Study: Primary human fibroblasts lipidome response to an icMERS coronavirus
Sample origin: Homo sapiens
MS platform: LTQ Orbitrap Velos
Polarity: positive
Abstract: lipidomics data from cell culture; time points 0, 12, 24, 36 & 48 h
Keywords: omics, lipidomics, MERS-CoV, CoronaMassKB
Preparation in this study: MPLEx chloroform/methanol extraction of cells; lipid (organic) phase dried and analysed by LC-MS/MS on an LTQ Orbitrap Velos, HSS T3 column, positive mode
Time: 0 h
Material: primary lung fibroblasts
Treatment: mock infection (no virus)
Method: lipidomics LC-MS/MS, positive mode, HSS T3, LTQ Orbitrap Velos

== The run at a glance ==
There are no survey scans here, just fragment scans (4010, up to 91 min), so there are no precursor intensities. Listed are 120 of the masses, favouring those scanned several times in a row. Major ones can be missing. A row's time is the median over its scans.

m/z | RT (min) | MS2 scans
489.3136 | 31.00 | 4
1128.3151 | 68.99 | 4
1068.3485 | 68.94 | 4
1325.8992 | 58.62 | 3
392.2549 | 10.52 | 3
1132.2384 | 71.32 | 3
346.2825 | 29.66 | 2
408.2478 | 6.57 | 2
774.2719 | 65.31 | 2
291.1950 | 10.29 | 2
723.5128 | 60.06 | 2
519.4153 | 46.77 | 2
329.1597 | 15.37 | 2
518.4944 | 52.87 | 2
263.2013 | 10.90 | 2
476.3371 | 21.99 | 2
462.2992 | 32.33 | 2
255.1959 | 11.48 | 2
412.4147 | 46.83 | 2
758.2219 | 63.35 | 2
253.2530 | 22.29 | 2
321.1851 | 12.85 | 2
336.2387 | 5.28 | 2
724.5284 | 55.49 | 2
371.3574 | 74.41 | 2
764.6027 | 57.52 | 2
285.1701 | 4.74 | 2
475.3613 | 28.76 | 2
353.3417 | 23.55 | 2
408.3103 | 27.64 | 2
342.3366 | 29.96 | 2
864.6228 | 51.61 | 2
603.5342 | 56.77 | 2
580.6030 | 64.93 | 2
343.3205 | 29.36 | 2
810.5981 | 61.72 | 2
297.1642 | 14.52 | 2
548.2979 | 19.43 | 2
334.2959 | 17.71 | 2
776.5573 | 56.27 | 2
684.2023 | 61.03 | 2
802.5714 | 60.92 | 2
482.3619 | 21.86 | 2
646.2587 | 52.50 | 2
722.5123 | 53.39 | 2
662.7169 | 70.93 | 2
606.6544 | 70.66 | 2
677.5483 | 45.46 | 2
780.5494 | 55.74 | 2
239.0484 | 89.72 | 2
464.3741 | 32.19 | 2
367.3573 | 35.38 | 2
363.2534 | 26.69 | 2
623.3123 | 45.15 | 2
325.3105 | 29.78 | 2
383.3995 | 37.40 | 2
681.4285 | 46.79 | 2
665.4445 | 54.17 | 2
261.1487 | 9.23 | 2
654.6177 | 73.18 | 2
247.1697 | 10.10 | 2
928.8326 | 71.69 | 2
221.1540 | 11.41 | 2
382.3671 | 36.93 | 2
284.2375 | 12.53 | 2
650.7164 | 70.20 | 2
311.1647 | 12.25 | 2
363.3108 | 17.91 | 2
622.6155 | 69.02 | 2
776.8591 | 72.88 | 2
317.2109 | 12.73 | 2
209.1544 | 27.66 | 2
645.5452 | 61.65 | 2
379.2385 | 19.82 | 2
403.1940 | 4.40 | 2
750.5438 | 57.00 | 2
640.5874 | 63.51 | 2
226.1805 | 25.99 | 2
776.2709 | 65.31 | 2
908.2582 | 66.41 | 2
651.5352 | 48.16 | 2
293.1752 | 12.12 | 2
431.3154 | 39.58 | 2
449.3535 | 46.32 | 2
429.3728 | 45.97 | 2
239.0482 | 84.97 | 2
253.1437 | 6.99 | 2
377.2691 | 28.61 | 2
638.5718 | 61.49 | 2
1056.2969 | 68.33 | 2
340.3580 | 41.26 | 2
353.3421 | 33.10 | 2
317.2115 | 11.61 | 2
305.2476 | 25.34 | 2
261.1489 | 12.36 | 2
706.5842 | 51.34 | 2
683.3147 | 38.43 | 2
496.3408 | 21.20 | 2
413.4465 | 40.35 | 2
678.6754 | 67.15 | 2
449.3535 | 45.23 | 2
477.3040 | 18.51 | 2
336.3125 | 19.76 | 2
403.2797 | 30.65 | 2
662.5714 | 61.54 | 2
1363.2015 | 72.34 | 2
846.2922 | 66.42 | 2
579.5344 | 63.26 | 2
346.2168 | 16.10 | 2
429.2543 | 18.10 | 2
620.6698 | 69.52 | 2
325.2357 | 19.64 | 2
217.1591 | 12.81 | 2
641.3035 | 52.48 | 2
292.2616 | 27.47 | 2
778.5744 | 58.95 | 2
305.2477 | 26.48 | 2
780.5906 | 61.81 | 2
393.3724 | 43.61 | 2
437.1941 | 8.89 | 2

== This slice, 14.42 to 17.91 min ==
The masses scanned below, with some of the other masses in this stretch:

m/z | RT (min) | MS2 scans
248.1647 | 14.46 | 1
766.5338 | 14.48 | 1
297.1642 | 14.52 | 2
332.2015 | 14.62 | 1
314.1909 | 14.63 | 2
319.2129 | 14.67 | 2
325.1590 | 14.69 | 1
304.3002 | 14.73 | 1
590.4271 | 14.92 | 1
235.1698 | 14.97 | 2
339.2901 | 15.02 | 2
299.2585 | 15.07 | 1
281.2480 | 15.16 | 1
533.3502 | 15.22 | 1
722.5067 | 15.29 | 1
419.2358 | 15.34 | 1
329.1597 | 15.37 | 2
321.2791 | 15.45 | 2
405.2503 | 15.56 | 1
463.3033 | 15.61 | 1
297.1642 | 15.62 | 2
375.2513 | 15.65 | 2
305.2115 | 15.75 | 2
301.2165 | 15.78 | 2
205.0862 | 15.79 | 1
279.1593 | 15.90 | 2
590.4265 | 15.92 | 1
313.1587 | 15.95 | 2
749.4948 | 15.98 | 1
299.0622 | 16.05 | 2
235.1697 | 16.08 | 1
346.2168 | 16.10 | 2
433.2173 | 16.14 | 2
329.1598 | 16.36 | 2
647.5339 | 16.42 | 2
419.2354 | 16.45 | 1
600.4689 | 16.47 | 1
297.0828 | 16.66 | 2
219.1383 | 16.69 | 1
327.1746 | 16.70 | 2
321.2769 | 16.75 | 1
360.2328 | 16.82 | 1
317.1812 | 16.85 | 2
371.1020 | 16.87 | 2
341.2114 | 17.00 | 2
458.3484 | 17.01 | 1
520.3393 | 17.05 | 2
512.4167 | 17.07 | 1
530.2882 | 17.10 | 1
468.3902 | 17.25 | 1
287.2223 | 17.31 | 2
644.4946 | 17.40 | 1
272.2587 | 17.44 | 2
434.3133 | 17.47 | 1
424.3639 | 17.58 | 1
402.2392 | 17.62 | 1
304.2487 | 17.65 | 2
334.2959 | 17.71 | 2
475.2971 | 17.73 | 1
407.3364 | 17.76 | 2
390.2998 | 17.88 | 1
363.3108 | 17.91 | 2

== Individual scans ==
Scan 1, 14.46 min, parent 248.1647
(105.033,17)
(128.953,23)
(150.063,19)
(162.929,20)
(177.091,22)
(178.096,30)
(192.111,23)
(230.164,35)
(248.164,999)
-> Tentative composition C15H22NO2+.

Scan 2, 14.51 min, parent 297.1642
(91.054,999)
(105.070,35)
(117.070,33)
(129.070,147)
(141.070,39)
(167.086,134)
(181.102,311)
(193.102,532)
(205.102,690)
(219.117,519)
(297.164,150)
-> Ion formula C23H21+; adduct and structure open.
Fragment ions:
- 91.054 C7H7+
- 129.070 C10H9+
- 167.086 C13H11+
- 181.102 C14H13+
- 193.102 C15H13+
- 205.102 C16H13+
- 219.117 C17H15+
- 297.164 C23H21+ (precursor)

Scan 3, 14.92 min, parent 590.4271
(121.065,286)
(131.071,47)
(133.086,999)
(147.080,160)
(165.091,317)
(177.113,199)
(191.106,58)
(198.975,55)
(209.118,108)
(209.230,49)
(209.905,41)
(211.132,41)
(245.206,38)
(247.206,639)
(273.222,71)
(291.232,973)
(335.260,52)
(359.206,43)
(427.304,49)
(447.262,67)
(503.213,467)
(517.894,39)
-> Likely formula C31H56O9 ([M+NH4]+, ion C31H60NO9+).
Ranked candidates for C31H56O9 [M+NH4]+:
- CCCCCCCCCc1ccc(OCCOCCOCCOCCOCCOCCOCCOCCO)cc1, p=48%
- CCC(C)CCC(CC)c1ccc(OCCOCCOCCOCCOCCOCCOCCOCCO)cc1, p=4%
- CCCCCCC(C)(C)c1ccc(OCCOCCOCCOCCOCCOCCOCCOCCO)cc1, p=4%
- CCCCC(CCCC)c1ccc(OCCOCCOCCOCCOCCOCCOCCOCCO)cc1, p=3%
- something else, p=41%
Fragment ions:
- 121.065 C8H9O+
- 131.071 C6H11O3+
- 147.080 C10H11O+
- 165.091 C10H13O2+
- 191.106 C12H15O2+
- 209.118 C12H17O3+
- 211.132 C12H19O3+
- 247.206 C17H27O+
- 273.222 C19H29O+
- 291.232 C19H31O2+
- 359.206 C18H31O7+
- 427.304 C24H43O6+

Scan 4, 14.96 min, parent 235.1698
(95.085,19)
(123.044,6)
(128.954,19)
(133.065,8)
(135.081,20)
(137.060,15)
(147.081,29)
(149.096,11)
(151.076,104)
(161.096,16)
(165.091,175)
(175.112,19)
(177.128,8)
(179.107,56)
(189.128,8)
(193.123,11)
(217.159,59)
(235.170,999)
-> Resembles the [M+H]+ spectrum of Cashmeran (CC1C(C)(C)C2=C(C(=O)CCC2)C1(C)C, m/z 207.1743); the precursor differs by +CO. That gives C15H22O2 ([M+H]+). Treat the relationship as a lead only.
Fragment ions:
- 95.085 C7H11+
- 123.044 C7H7O2+
- 133.065 C9H9O+
- 135.081 C9H11O+
- 137.060 C8H9O2+
- 147.081 C10H11O+
- 149.096 C10H13O+
- 151.076 C9H11O2+
- 161.096 C11H13O+
- 165.091 C10H13O2+
- 175.112 C12H15O+
- 177.128 C12H17O+
- 179.107 C11H15O2+
- 189.128 C13H17O+
- 193.123 C12H17O2+
- 217.159 C15H21O+
- 235.170 C15H23O2+ (precursor)

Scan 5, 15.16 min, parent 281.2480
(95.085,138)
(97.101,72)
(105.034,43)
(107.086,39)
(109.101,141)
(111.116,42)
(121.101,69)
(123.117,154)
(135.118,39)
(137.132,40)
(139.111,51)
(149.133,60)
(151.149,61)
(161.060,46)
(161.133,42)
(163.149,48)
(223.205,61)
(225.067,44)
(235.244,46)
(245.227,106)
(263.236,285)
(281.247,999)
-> Ion formula C18H33O2+; adduct and structure open.
Fragment ions:
- 95.085 C7H11+
- 97.101 C7H13+
- 107.086 C8H11+
- 109.101 C8H13+
- 111.116 C8H15+
- 121.101 C9H13+
- 123.117 C9H15+
- 137.132 C10H17+
- 139.111 C9H15O+
- 149.133 C11H17+
- 151.149 C11H19+
- 223.205 C15H27O+
- 245.227 C18H29+
- 263.236 C18H31O+
- 281.247 C18H33O2+ (precursor)

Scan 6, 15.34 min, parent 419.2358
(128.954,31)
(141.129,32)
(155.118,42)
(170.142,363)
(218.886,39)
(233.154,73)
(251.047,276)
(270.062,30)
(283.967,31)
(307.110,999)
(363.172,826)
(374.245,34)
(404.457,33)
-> Likely formula C24H35O4P ([M+H]+, ion C24H36O4P+). Class: Organic phosphoric acids and derivatives.
Ranked candidates for C24H35O4P [M+H]+:
- CC(C)(C)c1ccc(OP(=O)(O)Oc2ccccc2C(C)(C)C)c(C(C)(C)C)c1, p=11%
- CC(C)(C)c1ccc(OP(=O)(O)Oc2ccc(C(C)(C)C)cc2C(C)(C)C)cc1 (in silico), p=5%
- something else, p=84%
Fragment ions:
- 251.047 C12H12O4P+
- 307.110 C16H20O4P+
- 363.172 C20H28O4P+

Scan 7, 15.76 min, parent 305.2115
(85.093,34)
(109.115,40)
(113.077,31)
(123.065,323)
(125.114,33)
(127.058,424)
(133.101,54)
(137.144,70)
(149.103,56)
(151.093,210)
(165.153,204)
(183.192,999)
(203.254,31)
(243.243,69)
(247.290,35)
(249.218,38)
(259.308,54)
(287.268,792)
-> Ion formula C19H29O3+; adduct and structure open. A better scan would help confirm this. Much of the strong signal is not assigned to this ion.

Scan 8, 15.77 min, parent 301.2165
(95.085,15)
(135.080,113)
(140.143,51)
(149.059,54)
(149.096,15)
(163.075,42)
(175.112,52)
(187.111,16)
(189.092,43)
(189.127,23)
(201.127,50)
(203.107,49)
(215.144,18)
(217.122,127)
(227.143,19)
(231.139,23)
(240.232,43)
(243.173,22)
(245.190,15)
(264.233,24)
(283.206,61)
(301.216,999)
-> Likely formula C20H28O2 ([M+H]+, ion C20H29O2+).
Fragment ions:
- 95.085 C7H11+
- 135.080 C9H11O+
- 149.059 C9H9O2+
- 149.096 C10H13O+
- 163.075 C10H11O2+
- 175.112 C12H15O+
- 187.111 C13H15O+
- 189.092 C12H13O2+
- 189.127 C13H17O+
- 201.127 C14H17O+
- 203.107 C13H15O2+
- 215.144 C15H19O+
- 217.122 C14H17O2+
- 227.143 C16H19O+
- 231.139 C15H19O2+
- 245.190 C17H25O+
- 283.206 C20H27O+
- 301.216 C20H29O2+ (precursor)

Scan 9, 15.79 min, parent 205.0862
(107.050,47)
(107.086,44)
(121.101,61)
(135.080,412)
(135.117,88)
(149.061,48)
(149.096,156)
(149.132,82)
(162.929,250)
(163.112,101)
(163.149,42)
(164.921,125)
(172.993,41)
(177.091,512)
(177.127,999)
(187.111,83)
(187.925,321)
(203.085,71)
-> Tentative composition C12H13O3+. This spectrum alone may not be enough to confirm it.

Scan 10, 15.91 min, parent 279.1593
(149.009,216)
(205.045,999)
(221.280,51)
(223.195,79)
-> Ion formula C16H23O4+; adduct and structure open. A better scan would help confirm this. Much of the strong signal is not assigned to this ion.

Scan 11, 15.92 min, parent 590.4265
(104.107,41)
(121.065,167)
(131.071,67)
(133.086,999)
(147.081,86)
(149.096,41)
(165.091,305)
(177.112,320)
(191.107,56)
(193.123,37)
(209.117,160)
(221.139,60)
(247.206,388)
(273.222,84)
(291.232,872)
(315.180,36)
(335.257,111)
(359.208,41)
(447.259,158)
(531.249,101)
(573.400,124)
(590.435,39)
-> Tentatively CCCCCCCCCc1ccc(OCCOCCOCCOCCOCCOCCOCCOCCO)cc1 or a related isomer (C31H56O9, [M+NH4]+).
Ranked candidates for C31H56O9 [M+NH4]+:
- CCCCCCCCCc1ccc(OCCOCCOCCOCCOCCOCCOCCOCCO)cc1, p=36%
- CCCCCCC(C)(C)c1ccc(OCCOCCOCCOCCOCCOCCOCCOCCO)cc1, p=8%
- CCCCC(CCCC)c1ccc(OCCOCCOCCOCCOCCOCCOCCOCCO)cc1, p=4%
- CCC(C)CCC(CC)c1ccc(OCCOCCOCCOCCOCCOCCOCCOCCO)cc1, p=4%
- something else, p=48%
Fragment ions:
- 121.065 C8H9O+
- 131.071 C6H11O3+
- 147.081 C10H11O+
- 149.096 C10H13O+
- 165.091 C10H13O2+
- 191.107 C12H15O2+
- 209.117 C12H17O3+
- 247.206 C17H27O+
- 273.222 C19H29O+
- 291.232 C19H31O2+
- 359.208 C18H31O7+
- 447.259 C22H39O9+
- 573.400 C31H57O9+

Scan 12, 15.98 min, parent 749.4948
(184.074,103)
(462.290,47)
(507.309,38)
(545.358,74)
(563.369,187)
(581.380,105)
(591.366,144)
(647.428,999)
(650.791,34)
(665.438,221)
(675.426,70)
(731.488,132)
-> Tentative formulas, best first: C41H69N2O10+ 0.69. Top candidate: [M+H]+ of C41H68N2O10. If C41H69N2O10+: fragment formulas: 731.488 C41H67N2O9+, 675.426 C37H59N2O9+, 647.428 C36H59N2O8+, 591.366 C32H51N2O8+, 581.380 C31H53N2O8+, 563.369 C31H51N2O7+, 545.358 C31H49N2O6+.

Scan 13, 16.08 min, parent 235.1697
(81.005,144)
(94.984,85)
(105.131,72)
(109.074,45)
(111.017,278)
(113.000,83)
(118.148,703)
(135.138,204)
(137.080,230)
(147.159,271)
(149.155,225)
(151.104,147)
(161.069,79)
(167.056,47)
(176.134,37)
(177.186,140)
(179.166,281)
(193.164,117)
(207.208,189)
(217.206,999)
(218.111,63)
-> Tentative composition C15H23O2+. A better scan would help confirm this. Much of the strong signal is not assigned to this ion.

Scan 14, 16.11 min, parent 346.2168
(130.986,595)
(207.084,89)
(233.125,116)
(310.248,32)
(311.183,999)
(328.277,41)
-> Tentative composition C24H28NO+. A better scan would help confirm this.

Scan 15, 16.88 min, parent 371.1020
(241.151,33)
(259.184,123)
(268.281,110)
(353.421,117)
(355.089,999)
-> Reads as siloxane background ion. A better scan would help confirm this.

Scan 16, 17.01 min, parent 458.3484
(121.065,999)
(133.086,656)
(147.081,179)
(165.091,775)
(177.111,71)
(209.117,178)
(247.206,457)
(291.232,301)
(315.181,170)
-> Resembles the [M+NH4]+ spectrum of MG 18:3 (m/z 370.2952); the precursor differs by +C4H8O2. Ion C25H48NO6+, neutral C25H44O6. Treat the relationship as a lead only.
Fragment ions:
- 121.065 C8H9O+
- 147.081 C10H11O+
- 165.091 C10H13O2+
- 209.117 C12H17O3+
- 247.206 C17H27O+
- 315.181 C16H27O6+

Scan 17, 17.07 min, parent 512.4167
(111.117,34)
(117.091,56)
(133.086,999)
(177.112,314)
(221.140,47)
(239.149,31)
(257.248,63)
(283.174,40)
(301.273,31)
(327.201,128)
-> Likely formula C26H54O8 ([M+NH4]+, ion C26H58NO8+). Class: Organooxygen compounds.
Ranked candidates for C26H54O8 [M+NH4]+:
- Dodecylheptaglycol, CCCCCCCCCCCCOCCOCCOCCOCCOCCOCCOCCO, p=55%
- something else, p=45%
Fragment ions:
- 117.091 C6H13O2+
- 133.086 C6H13O3+
- 177.112 C8H17O4+
- 221.140 C10H21O5+
- 257.248 C16H33O2+
- 327.201 C14H31O8+

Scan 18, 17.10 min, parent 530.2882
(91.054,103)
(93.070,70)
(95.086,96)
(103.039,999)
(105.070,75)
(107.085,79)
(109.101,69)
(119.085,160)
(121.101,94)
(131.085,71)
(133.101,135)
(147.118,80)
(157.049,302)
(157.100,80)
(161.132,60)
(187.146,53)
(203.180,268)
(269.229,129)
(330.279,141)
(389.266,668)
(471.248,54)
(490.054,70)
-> Likely formula C26H44NO8P ([M+H]+, ion C26H45NO8P+). Class: Glycerophospholipids.
Ranked candidates for C26H44NO8P [M+H]+:
- CCCCCC=CCC=CCC=CCC=CCCCC(=O)OCC(COP(=O)(O)OCCN)OC=O (in silico), p=7%
- CCCCCC=CCC=CCC=CCC=CCCCC(=O)OC(COC=O)COP(=O)(O)OCCN (in silico), p=6%
- something else, p=87%
Fragment ions:
- 91.054 C7H7+
- 93.070 C7H9+
- 95.086 C7H11+
- 103.039 C4H7O3+
- 105.070 C8H9+
- 107.085 C8H11+
- 109.101 C8H13+
- 119.085 C9H11+
- 121.101 C9H13+
- 131.085 C10H11+
- 133.101 C10H13+
- 147.118 C11H15+
- 157.049 C7H9O4+
- 157.100 C12H13+
- 161.132 C12H17+
- 203.180 C15H23+
- 330.279 C22H36NO+
- 471.248 C24H40O7P+

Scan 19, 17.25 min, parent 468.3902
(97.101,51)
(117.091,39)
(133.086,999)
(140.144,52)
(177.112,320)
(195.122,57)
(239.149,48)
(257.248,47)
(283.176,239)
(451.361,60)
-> Likely formula C24H50O7 ([M+NH4]+, ion C24H54NO7+). Class: Organooxygen compounds.
Fragment ions:
- 97.101 C7H13+
- 195.122 C8H19O5+
- 239.149 C10H23O6+
- 257.248 C16H33O2+
- 283.176 C12H27O7+
- 451.361 C24H51O7+

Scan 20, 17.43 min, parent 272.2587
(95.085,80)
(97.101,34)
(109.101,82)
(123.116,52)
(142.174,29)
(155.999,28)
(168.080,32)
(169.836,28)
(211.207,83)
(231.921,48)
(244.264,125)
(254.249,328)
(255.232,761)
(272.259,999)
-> Likely formula C16H33NO2 ([M+H]+, ion C16H34NO2+). Class: Organonitrogen compounds.
Ranked candidates for C16H33NO2 [M+H]+:
- Myristoyl Ethanolamide, CCCCCCCCCCCCCC(=O)NCCO, p=17%
- something else, p=83%
Fragment ions:
- 95.085 C7H11+
- 97.101 C7H13+
- 109.101 C8H13+
- 123.116 C9H15+
- 211.207 C14H27O+
- 244.264 C15H34NO+
- 254.249 C16H32NO+
- 255.232 C16H31O2+
- 272.259 C16H34NO2+ (precursor)

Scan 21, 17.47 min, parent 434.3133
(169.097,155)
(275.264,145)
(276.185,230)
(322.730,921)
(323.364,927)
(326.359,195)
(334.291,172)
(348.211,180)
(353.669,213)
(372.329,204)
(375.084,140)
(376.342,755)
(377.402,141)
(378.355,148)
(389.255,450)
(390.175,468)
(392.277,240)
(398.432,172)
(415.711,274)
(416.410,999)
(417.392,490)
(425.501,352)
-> Losses from the precursor: C2H7N to 389.255.

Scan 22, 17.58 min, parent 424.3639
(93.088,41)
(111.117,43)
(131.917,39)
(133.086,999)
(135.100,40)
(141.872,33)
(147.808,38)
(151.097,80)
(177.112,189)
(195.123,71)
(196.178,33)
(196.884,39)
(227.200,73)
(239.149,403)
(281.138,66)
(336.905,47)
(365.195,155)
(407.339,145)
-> Laureth-5, CCCCCCCCCCCCOCCOCCOCCOCCOCCO or a close isomer (C22H46O6, [M+NH4]+).
Ranked candidates for C22H46O6 [M+NH4]+:
- Laureth-5, CCCCCCCCCCCCOCCOCCOCCOCCOCCO, p=40%
- something else, p=60%
Fragment ions:
- 111.117 C8H15+
- 151.097 C6H15O4+
- 195.123 C8H19O5+
- 227.200 C14H27O2+
- 239.149 C10H23O6+
- 407.339 C22H47O6+

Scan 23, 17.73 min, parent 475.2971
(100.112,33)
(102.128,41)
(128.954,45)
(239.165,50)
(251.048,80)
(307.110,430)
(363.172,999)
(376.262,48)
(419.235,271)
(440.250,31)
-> Likely formula C28H43O4P ([M+H]+, ion C28H44O4P+). Class: Organic phosphoric acids and derivatives.
Ranked candidates for C28H43O4P [M+H]+:
- bis(2,4-ditert-butylphenyl) hydrogen phosphate, CC(C)(C)c1ccc(OP(=O)(O)Oc2ccc(C(C)(C)C)cc2C(C)(C)C)c(C(C)(C)C)c1, p=35%
- something else, p=65%
Fragment ions:
- 307.110 C16H20O4P+
- 363.172 C20H28O4P+
- 419.235 C24H36O4P+

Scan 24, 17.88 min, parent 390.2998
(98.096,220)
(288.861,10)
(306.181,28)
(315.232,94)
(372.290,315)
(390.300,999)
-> Likely formula C24H39NO3 ([M+H]+, ion C24H40NO3+).
Fragment ions:
- 98.096 C6H12N+
- 315.232 C21H31O2+
- 372.290 C24H38NO2+
- 390.300 C24H40NO3+ (precursor)

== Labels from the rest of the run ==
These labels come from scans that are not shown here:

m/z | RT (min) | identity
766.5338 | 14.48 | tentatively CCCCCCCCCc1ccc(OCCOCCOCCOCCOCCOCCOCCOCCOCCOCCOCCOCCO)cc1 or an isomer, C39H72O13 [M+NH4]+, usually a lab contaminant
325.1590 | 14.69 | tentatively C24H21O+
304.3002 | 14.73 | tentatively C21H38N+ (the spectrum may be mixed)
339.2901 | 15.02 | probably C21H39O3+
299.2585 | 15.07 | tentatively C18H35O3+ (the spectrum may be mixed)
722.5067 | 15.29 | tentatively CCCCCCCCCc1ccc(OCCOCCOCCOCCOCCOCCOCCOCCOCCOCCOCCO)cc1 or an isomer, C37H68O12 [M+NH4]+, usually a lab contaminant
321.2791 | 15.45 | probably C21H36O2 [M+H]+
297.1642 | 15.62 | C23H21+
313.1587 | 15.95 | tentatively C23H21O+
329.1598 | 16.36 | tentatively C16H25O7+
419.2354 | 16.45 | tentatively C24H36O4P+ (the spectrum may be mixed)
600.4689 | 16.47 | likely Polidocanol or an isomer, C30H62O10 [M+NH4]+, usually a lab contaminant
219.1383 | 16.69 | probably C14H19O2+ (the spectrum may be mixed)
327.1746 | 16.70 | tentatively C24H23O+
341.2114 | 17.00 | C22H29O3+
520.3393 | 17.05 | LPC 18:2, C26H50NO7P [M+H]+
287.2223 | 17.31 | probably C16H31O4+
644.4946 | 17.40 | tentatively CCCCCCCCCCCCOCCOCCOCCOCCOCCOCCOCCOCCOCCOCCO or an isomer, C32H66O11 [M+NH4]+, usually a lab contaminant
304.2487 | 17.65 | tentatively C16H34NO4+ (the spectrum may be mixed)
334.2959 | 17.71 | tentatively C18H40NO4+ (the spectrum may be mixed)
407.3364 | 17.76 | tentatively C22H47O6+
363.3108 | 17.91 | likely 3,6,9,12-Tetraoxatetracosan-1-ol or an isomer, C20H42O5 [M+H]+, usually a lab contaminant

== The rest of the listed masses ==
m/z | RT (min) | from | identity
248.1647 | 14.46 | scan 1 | tentatively C15H22NO2+
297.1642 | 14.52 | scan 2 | C23H21+
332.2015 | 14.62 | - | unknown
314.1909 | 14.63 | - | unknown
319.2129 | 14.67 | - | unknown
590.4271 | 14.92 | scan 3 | probably C31H56O9 [M+NH4]+
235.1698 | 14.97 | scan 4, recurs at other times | probably C15H22O2 [M+H]+ (perhaps background, or a peak's tail)
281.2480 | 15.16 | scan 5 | C18H33O2+
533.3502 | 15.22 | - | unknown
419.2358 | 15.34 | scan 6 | probably C24H35O4P [M+H]+
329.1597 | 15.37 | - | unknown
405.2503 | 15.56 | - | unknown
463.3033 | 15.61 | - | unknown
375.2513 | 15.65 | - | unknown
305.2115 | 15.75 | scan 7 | probably C19H29O3+ (the spectrum may be mixed)
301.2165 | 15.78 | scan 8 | probably C20H28O2 [M+H]+
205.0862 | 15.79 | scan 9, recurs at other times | tentatively C12H13O3+ (perhaps background, or a peak's tail)
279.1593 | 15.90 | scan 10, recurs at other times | probably C16H23O4+ (the spectrum may be mixed) (perhaps background, or a peak's tail)
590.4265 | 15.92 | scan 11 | tentatively CCCCCCCCCc1ccc(OCCOCCOCCOCCOCCOCCOCCOCCO)cc1 or an isomer, C31H56O9 [M+NH4]+, usually a lab contaminant
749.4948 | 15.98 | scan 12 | unknown
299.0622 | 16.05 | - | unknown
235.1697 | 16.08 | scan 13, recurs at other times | tentatively C15H23O2+ (the spectrum may be mixed) (perhaps background, or a peak's tail)
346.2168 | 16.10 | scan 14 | tentatively C24H28NO+
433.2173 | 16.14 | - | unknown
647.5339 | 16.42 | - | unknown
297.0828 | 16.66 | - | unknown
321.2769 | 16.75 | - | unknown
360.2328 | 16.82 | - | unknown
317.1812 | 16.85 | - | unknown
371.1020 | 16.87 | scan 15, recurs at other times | probably a siloxane background ion (perhaps background, or a peak's tail)
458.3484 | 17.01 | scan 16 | probably C25H44O6 [M+NH4]+
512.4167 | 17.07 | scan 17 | probably C26H54O8 [M+NH4]+
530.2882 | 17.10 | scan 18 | probably C26H44NO8P [M+H]+
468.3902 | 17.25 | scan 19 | probably C24H50O7 [M+NH4]+
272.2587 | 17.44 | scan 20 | probably C16H33NO2 [M+H]+
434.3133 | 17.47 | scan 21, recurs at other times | unknown (perhaps background, or a peak's tail)
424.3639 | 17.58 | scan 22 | Laureth-5 or an isomer, C22H46O6 [M+NH4]+, usually a lab contaminant
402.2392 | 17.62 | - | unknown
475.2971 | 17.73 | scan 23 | probably C28H43O4P [M+H]+
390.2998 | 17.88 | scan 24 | probably C24H39NO3 [M+H]+